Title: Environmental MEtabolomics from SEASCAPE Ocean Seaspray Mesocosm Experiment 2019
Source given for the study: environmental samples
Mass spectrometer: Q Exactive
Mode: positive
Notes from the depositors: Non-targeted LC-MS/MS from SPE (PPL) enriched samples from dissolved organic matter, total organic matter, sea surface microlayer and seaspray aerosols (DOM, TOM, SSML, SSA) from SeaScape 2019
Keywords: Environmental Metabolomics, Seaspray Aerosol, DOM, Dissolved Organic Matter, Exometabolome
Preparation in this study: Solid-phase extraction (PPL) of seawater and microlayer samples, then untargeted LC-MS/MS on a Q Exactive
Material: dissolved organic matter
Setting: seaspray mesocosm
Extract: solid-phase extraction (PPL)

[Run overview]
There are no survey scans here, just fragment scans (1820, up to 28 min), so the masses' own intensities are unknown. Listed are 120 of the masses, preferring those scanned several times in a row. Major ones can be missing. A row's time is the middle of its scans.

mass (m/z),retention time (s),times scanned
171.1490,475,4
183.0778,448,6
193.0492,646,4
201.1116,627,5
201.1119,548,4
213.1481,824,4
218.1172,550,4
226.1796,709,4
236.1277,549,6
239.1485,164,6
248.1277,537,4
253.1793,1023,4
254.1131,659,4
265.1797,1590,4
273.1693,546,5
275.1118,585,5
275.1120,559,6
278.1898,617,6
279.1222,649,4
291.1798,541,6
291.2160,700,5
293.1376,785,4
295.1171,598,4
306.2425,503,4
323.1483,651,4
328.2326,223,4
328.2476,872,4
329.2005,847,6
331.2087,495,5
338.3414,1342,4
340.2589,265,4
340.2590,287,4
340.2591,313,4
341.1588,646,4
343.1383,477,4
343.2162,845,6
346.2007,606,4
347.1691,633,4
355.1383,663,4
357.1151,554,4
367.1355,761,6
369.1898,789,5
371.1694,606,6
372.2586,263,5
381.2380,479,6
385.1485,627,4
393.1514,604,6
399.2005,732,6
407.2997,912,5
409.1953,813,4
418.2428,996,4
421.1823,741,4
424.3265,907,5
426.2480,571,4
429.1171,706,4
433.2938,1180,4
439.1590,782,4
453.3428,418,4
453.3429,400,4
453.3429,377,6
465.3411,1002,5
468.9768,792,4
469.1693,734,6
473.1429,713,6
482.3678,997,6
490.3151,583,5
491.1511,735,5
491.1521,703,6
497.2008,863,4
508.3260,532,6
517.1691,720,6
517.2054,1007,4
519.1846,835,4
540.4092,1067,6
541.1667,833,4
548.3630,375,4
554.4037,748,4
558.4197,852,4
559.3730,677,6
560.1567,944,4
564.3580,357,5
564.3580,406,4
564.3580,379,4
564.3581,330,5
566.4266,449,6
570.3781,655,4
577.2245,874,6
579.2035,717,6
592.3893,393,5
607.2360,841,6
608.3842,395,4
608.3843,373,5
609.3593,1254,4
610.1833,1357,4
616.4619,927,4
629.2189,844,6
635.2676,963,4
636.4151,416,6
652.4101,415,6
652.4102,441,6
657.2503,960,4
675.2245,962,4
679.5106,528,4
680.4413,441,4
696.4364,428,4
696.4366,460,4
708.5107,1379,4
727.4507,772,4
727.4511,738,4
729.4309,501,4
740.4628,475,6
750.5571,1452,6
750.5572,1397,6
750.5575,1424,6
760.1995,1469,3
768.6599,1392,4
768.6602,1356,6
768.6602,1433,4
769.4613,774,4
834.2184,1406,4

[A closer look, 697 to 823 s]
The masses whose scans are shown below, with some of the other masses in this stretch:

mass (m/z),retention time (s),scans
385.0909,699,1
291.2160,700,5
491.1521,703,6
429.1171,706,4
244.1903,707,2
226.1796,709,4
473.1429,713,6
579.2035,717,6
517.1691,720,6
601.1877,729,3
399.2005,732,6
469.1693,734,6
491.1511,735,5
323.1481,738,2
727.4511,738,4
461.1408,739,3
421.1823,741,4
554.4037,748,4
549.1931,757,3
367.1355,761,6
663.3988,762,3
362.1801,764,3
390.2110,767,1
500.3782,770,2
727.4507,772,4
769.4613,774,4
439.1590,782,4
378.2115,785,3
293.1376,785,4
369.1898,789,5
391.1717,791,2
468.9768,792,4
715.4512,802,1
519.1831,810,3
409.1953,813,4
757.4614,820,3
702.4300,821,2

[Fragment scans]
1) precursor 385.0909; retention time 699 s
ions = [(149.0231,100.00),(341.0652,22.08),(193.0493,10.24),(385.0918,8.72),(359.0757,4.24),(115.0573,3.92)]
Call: Composition C20H17O8+; not identified further. Estimated probability 0.94.
Fragment ions:
- 149.0231: C8H5O3+
- 193.0493: C10H9O4+
- 341.0652: C18H13O7+ loss of C2H4O
- 359.0757: C18H15O8+ loss of C2H2
- 385.0918: C20H17O8+ (precursor)

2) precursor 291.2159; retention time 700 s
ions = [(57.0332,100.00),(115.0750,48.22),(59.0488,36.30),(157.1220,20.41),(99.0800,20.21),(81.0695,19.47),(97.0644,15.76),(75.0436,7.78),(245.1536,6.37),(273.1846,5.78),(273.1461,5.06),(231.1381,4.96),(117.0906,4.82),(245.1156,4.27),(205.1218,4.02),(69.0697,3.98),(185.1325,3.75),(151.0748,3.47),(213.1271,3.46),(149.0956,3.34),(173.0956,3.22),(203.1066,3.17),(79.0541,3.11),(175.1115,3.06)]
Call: [M+H]+ of C15H30O5; a weak lead is C=CCOCC(C)OCC(C)OCC(C)OCC(C)O or something close to it. Estimated probability 0.51.
Candidates for C15H30O5 [M+H]+, with the chance of each:
- C=CCOCC(C)OCC(C)OCC(C)OCC(C)O, p=40%
- 2-[2-[2-(2-prop-2-enoxypropoxy)propoxy]propoxy]propan-1-ol, C=CCOC(C)COC(C)COC(C)COC(C)CO, p=18%
- none of these, p=42%
Fragment ions:
- 57.0332: C3H5O+
- 59.0488: C3H7O+
- 75.0436: C3H7O2+
- 81.0695: C6H9+
- 97.0644: C6H9O+
- 99.0800: C6H11O+
- 115.0750: C6H11O2+
- 117.0906: C6H13O2+
- 157.1220: C9H17O2+

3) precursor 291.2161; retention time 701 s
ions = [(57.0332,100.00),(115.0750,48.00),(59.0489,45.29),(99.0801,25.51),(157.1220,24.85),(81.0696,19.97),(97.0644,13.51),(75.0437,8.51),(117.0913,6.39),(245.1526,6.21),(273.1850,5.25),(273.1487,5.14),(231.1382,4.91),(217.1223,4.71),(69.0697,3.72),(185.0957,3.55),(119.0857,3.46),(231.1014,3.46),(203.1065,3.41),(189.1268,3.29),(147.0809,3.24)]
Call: [M+H]+ of C15H30O5; a weak lead is C=CCOCC(C)OCC(C)OCC(C)OCC(C)O or something close to it. Estimated probability 0.51.
Candidates for C15H30O5 [M+H]+, with the chance of each:
- C=CCOCC(C)OCC(C)OCC(C)OCC(C)O, p=40%
- 2-[2-[2-(2-prop-2-enoxypropoxy)propoxy]propoxy]propan-1-ol, C=CCOC(C)COC(C)COC(C)COC(C)CO, p=18%
- none of these, p=42%
Fragment ions:
- 57.0332: C3H5O+
- 59.0489: C3H7O+
- 75.0437: C3H7O2+
- 81.0696: C6H9+
- 97.0644: C6H9O+
- 99.0801: C6H11O+
- 115.0750: C6H11O2+
- 117.0913: C6H13O2+
- 157.1220: C9H17O2+

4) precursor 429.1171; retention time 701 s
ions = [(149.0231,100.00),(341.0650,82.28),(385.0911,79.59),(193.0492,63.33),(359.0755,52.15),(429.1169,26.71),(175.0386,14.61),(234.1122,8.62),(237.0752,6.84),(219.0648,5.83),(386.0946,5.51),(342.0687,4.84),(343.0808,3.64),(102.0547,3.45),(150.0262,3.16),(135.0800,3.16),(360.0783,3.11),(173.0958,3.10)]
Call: C22H21O9+; most likely C22H20O9 as [M+H]+. No structure assigned. Estimated probability 0.85.
Candidates for C22H20O9 [M+H]+, with the chance of each:
- O=C1OCCOCCOC(=O)c2cccc(c2)C(=O)OCCOC(=O)c2cccc1c2, p=27%
- O=C1OCCOCCOC(=O)c2ccc(cc2)C(=O)OCCOC(=O)c2ccc1cc2, p=27%
- none of these, p=46%
Fragment ions:
- 149.0231: C8H5O3+
- 175.0386: C10H7O3+
- 193.0492: C10H9O4+
- 219.0648: C12H11O4+
- 237.0752: C12H13O5+
- 341.0650: C18H13O7+ loss of C4H8O2
- 359.0755: C18H15O8+ loss of C4H6O
- 385.0911: C20H17O8+ loss of C2H4O
- 429.1169: C22H21O9+ (precursor)

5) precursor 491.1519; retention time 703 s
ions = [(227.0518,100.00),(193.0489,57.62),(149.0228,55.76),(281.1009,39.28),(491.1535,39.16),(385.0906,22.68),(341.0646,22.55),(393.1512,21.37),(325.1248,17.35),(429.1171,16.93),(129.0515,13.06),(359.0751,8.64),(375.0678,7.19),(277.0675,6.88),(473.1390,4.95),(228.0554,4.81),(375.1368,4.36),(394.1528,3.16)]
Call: C22H28NaO11+; most likely C22H28O11 as [M+Na]+. No structure assigned. Another ion of the same compound would help confirm this. Estimated probability 0.79.
Fragment ions:
- 129.0515: C4H10NaO3+
- 149.0228: C8H5O3+
- 193.0489: C10H9O4+
- 227.0518: C8H12NaO6+
- 277.0675: C12H14NaO6+
- 281.1009: C14H17O6+
- 325.1248: C14H22NaO7+
- 375.0678: C16H16NaO9+
- 385.0906: C20H17O8+
- 393.1512: C18H26NaO8+ loss of C4H2O3
- 491.1535: C22H28NaO11+ (precursor)

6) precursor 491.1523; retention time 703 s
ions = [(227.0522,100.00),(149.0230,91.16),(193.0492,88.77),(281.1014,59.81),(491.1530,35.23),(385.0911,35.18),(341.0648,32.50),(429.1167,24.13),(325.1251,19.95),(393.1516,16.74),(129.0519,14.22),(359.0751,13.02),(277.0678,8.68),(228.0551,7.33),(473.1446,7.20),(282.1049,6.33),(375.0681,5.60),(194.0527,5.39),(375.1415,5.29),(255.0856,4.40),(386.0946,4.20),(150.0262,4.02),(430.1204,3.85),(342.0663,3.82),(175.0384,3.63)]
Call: C22H28NaO11+; most likely C22H28O11 as [M+Na]+. No structure assigned. Another ion of the same compound would help confirm this. Estimated probability 0.79.
Fragment ions:
- 129.0519: C4H10NaO3+
- 149.0230: C8H5O3+
- 193.0492: C10H9O4+
- 227.0522: C8H12NaO6+
- 255.0856: C12H15O6+
- 277.0678: C12H14NaO6+
- 281.1014: C14H17O6+
- 325.1251: C14H22NaO7+
- 375.0681: C16H16NaO9+
- 375.1415: C18H24NaO7+
- 385.0911: C20H17O8+
- 393.1516: C18H26NaO8+ loss of C4H2O3
- 491.1530: C22H28NaO11+ (precursor)

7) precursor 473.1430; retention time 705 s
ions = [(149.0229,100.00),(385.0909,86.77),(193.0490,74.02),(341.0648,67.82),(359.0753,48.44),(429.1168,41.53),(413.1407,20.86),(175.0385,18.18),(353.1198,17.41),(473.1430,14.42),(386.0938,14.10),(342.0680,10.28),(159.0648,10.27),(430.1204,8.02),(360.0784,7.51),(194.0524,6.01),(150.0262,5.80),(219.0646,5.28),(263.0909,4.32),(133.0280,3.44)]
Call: [M+H]+ of C24H24O10; a weak lead is O=C1OCCOCCOC(=O)c2cccc(c2)C(=O)OCCOCCOC(=O)c2cccc1c2 or something close to it. Estimated probability 0.52.
Fragment ions:
- 149.0229: C8H5O3+
- 159.0648: C7H11O4+
- 175.0385: C10H7O3+
- 193.0490: C10H9O4+
- 219.0646: C12H11O4+
- 263.0909: C14H15O5+
- 341.0648: C18H13O7+
- 359.0753: C18H15O8+
- 385.0909: C20H17O8+ loss of C4H8O2
- 429.1168: C22H21O9+ loss of C2H4O
- 473.1430: C24H25O10+ (precursor)

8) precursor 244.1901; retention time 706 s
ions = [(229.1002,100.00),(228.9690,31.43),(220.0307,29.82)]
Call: Composition C13H26NO3+; not identified further. This scan alone may not settle the call.

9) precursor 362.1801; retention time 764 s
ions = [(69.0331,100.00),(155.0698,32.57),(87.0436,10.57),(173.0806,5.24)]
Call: C16H28NO8+; most likely C16H24O8 as [M+NH4]+. No structure assigned. Estimated probability 0.99.
Candidates for C16H24O8 [M+NH4]+, with the chance of each:
- CC1CC(=O)OC(C)CC(=O)OC(C)CC(=O)OC(C)CC(=O)O1, p=48%
- CC=CC(=O)OC(C)CC(=O)OC(C)CC(=O)OC(C)CC(=O)O (in silico), p=3%
- none of these, p=49%
Fragment ions:
- 69.0331: C4H5O+
- 87.0436: C4H7O2+
- 155.0698: C8H11O3+
- 173.0806: C8H13O4+

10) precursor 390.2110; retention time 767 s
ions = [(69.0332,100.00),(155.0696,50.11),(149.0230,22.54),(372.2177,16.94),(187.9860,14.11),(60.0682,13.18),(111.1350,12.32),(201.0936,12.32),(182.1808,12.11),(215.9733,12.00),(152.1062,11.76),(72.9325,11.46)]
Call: Formula candidates: C18H32NO8+, score 0.45. Small ions: 155.0696 C8H11O3+, 152.1062 C9H14NO+, 69.0332 C4H5O+.

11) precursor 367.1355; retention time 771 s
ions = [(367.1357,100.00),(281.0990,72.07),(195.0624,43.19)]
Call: Elutes with scan 9, and the two masses fit one molecule, C16H24O8, as [M+NH4]+ there and [M+Na]+ here. So this ion is probably C16H24NaO8+.
Fragment ions:
- 195.0624: C8H12NaO4+
- 281.0990: C12H18NaO6+ loss of C4H6O2
- 367.1357: C16H24NaO8+ (precursor)

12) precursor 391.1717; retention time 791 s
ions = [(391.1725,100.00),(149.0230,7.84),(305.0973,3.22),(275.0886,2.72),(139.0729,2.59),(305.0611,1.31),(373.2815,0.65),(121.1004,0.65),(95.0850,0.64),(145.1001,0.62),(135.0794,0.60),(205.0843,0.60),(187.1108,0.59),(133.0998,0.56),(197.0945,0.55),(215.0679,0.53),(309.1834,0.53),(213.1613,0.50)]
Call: C19H28NaO7+; most likely C19H28O7 as [M+Na]+. No structure assigned. Estimated probability 0.94. Class: Benzene and substituted derivatives.
Fragment ions:
- 95.0850: C7H11+
- 121.1004: C9H13+
- 135.0794: C9H11O+
- 139.0729: C6H12NaO2+
- 145.1001: C11H13+
- 149.0230: C8H5O3+
- 187.1108: C13H15O+
- 215.0679: C11H12NaO3+
- 275.0886: C13H16NaO5+
- 391.1725: C19H28NaO7+ (precursor)

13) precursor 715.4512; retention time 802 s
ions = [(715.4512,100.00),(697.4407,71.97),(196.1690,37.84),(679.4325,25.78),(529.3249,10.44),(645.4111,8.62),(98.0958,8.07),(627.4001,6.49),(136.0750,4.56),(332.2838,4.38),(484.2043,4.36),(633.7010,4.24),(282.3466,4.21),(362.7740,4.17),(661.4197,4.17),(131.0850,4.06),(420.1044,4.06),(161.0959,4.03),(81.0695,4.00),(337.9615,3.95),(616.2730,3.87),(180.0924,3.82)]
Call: Tentative composition C40H63N2O9+. Estimated probability 0.71.
Candidates for C40H62N2O9 [M+H]+, with the chance of each:
- COCCCOC1CCC2(C)C(C1)C(=O)C=C1C2CCC2(C)C1(O)CCC21C#CCC2CC3C(CNCC(C)O)C(OC3C(O)N2)C(O)C1(C)O, p=16%
- CNCCNCC1(O)C2OC(=O)C=C2C2C(CC3(O)C2(C)CCC2C3(O)CC3CC(C(C)C4CCCC4)CCC4C(O)CCC2(C=O)C34O)C1O (in silico), p=3%
- none of these, p=81%
Fragment ions:
- 81.0695: C6H9+
- 98.0958: C6H12N+
- 131.0850: C10H11+
- 136.0750: C8H10NO+
- 161.0959: C11H13O+
- 196.1690: C12H22NO+
- 529.3249: C30H45N2O6+
- 627.4001: C36H55N2O7+ loss of C4H8O2
- 645.4111: C36H57N2O8+ loss of C4H6O
- 661.4197: C40H57N2O6+ loss of 3 H2O
- 697.4407: C40H61N2O8+ loss of H2O
- 715.4512: C40H63N2O9+ (precursor)

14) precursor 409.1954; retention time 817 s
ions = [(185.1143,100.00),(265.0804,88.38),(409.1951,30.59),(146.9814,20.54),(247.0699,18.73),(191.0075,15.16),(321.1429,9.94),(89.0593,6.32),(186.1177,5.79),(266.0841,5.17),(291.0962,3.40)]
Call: [M+Na]+ of C16H35O8P; best candidate, uncertain: bis[2-(2-butoxyethoxy)ethyl] hydrogen phosphate, CCCCOCCOCCOP(=O)(O)OCCOCCOCCCC. Estimated probability 0.69. Class: Organic phosphoric acids and derivatives.
Candidates for C16H35O8P [M+Na]+, with the chance of each:
- bis[2-(2-butoxyethoxy)ethyl] hydrogen phosphate, CCCCOCCOCCOP(=O)(O)OCCOCCOCCCC, p=69%
- none of these, p=31%
Fragment ions:
- 89.0593: C4H9O2+
- 146.9814: C2H5NaO4P+
- 185.1143: C8H18NaO3+
- 191.0075: C4H9NaO5P+
- 247.0699: C8H17NaO5P+
- 265.0804: C8H19NaO6P+
- 321.1429: C12H27NaO6P+ loss of C4H8O2
- 409.1951: C16H35NaO8P+ (precursor)

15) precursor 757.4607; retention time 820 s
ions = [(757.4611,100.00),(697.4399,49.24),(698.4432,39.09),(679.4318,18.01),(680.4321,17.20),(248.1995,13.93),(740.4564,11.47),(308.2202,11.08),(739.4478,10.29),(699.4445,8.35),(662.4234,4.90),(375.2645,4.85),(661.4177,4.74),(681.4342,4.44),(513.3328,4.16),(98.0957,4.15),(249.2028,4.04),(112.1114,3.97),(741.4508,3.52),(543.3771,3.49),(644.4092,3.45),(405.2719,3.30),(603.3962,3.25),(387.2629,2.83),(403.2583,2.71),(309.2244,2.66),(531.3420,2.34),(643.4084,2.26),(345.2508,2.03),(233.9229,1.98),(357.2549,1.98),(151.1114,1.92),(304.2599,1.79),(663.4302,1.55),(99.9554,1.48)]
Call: Tentative composition C42H65N2O10+. This scan alone may not settle the call. Estimated probability 0.82.
Fragment ions:
- 98.0957: C6H12N+
- 112.1114: C7H14N+
- 248.1995: C16H26NO+
- 375.2645: C22H35N2O3+
- 387.2629: C23H35N2O3+
- 403.2583: C23H35N2O4+
- 513.3328: C30H45N2O5+
- 531.3420: C30H47N2O6+
- 543.3771: C32H51N2O5+
- 643.4084: C40H55N2O5+
- 661.4177: C40H57N2O6+
- 662.4234: C37H60NO9+ loss of C5H5NO
- 679.4318: C40H59N2O7+ loss of C2H6O3
- 697.4399: C40H61N2O8+ loss of C2H4O2
- 740.4564: C42H64N2O9+•
- 757.4611: C42H65N2O10+ (precursor)

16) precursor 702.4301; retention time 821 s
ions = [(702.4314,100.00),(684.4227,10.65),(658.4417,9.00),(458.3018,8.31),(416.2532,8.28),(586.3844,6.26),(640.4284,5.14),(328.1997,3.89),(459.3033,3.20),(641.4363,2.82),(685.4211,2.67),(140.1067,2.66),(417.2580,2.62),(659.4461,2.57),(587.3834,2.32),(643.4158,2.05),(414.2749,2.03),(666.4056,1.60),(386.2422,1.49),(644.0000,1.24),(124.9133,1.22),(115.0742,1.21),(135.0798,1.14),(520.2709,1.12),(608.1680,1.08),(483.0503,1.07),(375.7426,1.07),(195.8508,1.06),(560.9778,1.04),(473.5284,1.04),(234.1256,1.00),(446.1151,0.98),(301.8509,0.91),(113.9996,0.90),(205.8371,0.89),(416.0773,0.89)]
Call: Tentative composition C38H60N3O9+. Estimated probability 0.53.
Fragment ions:
- 115.0742: C6H11O2+
- 135.0798: C9H11O+
- 140.1067: C8H14NO+
- 386.2422: C22H32N3O3+
- 414.2749: C24H36N3O3+
- 416.2532: C23H34N3O4+
- 586.3844: C33H52N3O6+
- 587.3834: C37H51N2O4+
- 641.4363: C37H59N3O6+•
- 643.4158: C36H57N3O7+•
- 658.4417: C37H60N3O7+ loss of CO2
- 702.4314: C38H60N3O9+ (precursor)

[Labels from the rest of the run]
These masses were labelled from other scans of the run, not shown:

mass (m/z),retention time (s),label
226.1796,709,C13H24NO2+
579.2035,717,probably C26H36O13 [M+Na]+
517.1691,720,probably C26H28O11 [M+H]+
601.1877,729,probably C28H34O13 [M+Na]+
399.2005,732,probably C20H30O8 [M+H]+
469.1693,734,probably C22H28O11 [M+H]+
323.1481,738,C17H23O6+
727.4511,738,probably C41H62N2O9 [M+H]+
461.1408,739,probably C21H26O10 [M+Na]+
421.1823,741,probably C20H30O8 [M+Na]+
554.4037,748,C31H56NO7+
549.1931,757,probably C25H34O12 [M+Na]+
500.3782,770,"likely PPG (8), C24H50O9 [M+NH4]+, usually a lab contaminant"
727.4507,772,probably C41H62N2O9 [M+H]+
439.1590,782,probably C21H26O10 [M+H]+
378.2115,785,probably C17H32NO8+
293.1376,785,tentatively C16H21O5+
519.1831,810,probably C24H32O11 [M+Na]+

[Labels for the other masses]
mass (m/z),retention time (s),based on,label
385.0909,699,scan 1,C20H17O8+
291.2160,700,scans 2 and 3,"tentatively C=CCOCC(C)OCC(C)OCC(C)OCC(C)O or an isomer, C15H30O5 [M+H]+, usually a lab contaminant"
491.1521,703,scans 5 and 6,probably C22H28O11 [M+Na]+
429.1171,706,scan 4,probably C22H20O9 [M+H]+
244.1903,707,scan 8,probably C13H26NO3+
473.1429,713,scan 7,"tentatively O=C1OCCOCCOC(=O)c2cccc(c2)C(=O)OCCOCCOC(=O)c2cccc1c2 or an isomer, C24H24O10 [M+H]+, usually a lab contaminant"
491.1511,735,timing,probably [M+Na]+ of the molecule that gives 469.1693 (C22H28O11)
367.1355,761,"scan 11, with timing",probably [M+Na]+ of the molecule that gives 362.1801 (C16H24O8)
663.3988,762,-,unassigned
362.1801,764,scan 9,probably C16H24O8 [M+NH4]+
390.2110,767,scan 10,unassigned
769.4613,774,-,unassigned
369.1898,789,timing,probably [M+H]+ of the molecule that gives 391.1717 (C19H28O7)
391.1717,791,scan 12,probably C19H28O7 [M+Na]+
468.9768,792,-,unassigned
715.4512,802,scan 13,tentatively C40H63N2O9+
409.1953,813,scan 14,"tentatively bis[2-(2-butoxyethoxy)ethyl] hydrogen phosphate, C16H35O8P [M+Na]+, usually a lab contaminant"
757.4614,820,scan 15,tentatively C42H65N2O10+
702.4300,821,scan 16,tentatively C38H60N3O9+

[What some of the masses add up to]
- At 734 s, 2 masses probably come from one molecule, C22H28O11: 469.1693 [M+H]+ and 491.1511 [M+Na]+.
- At 764 s, 2 masses probably come from one molecule, C16H24O8: 362.1801 [M+NH4]+ and 367.1355 [M+Na]+.
- At 791 s, 2 masses probably come from one molecule, C19H28O7: 391.1717 [M+Na]+ and 369.1898 [M+H]+.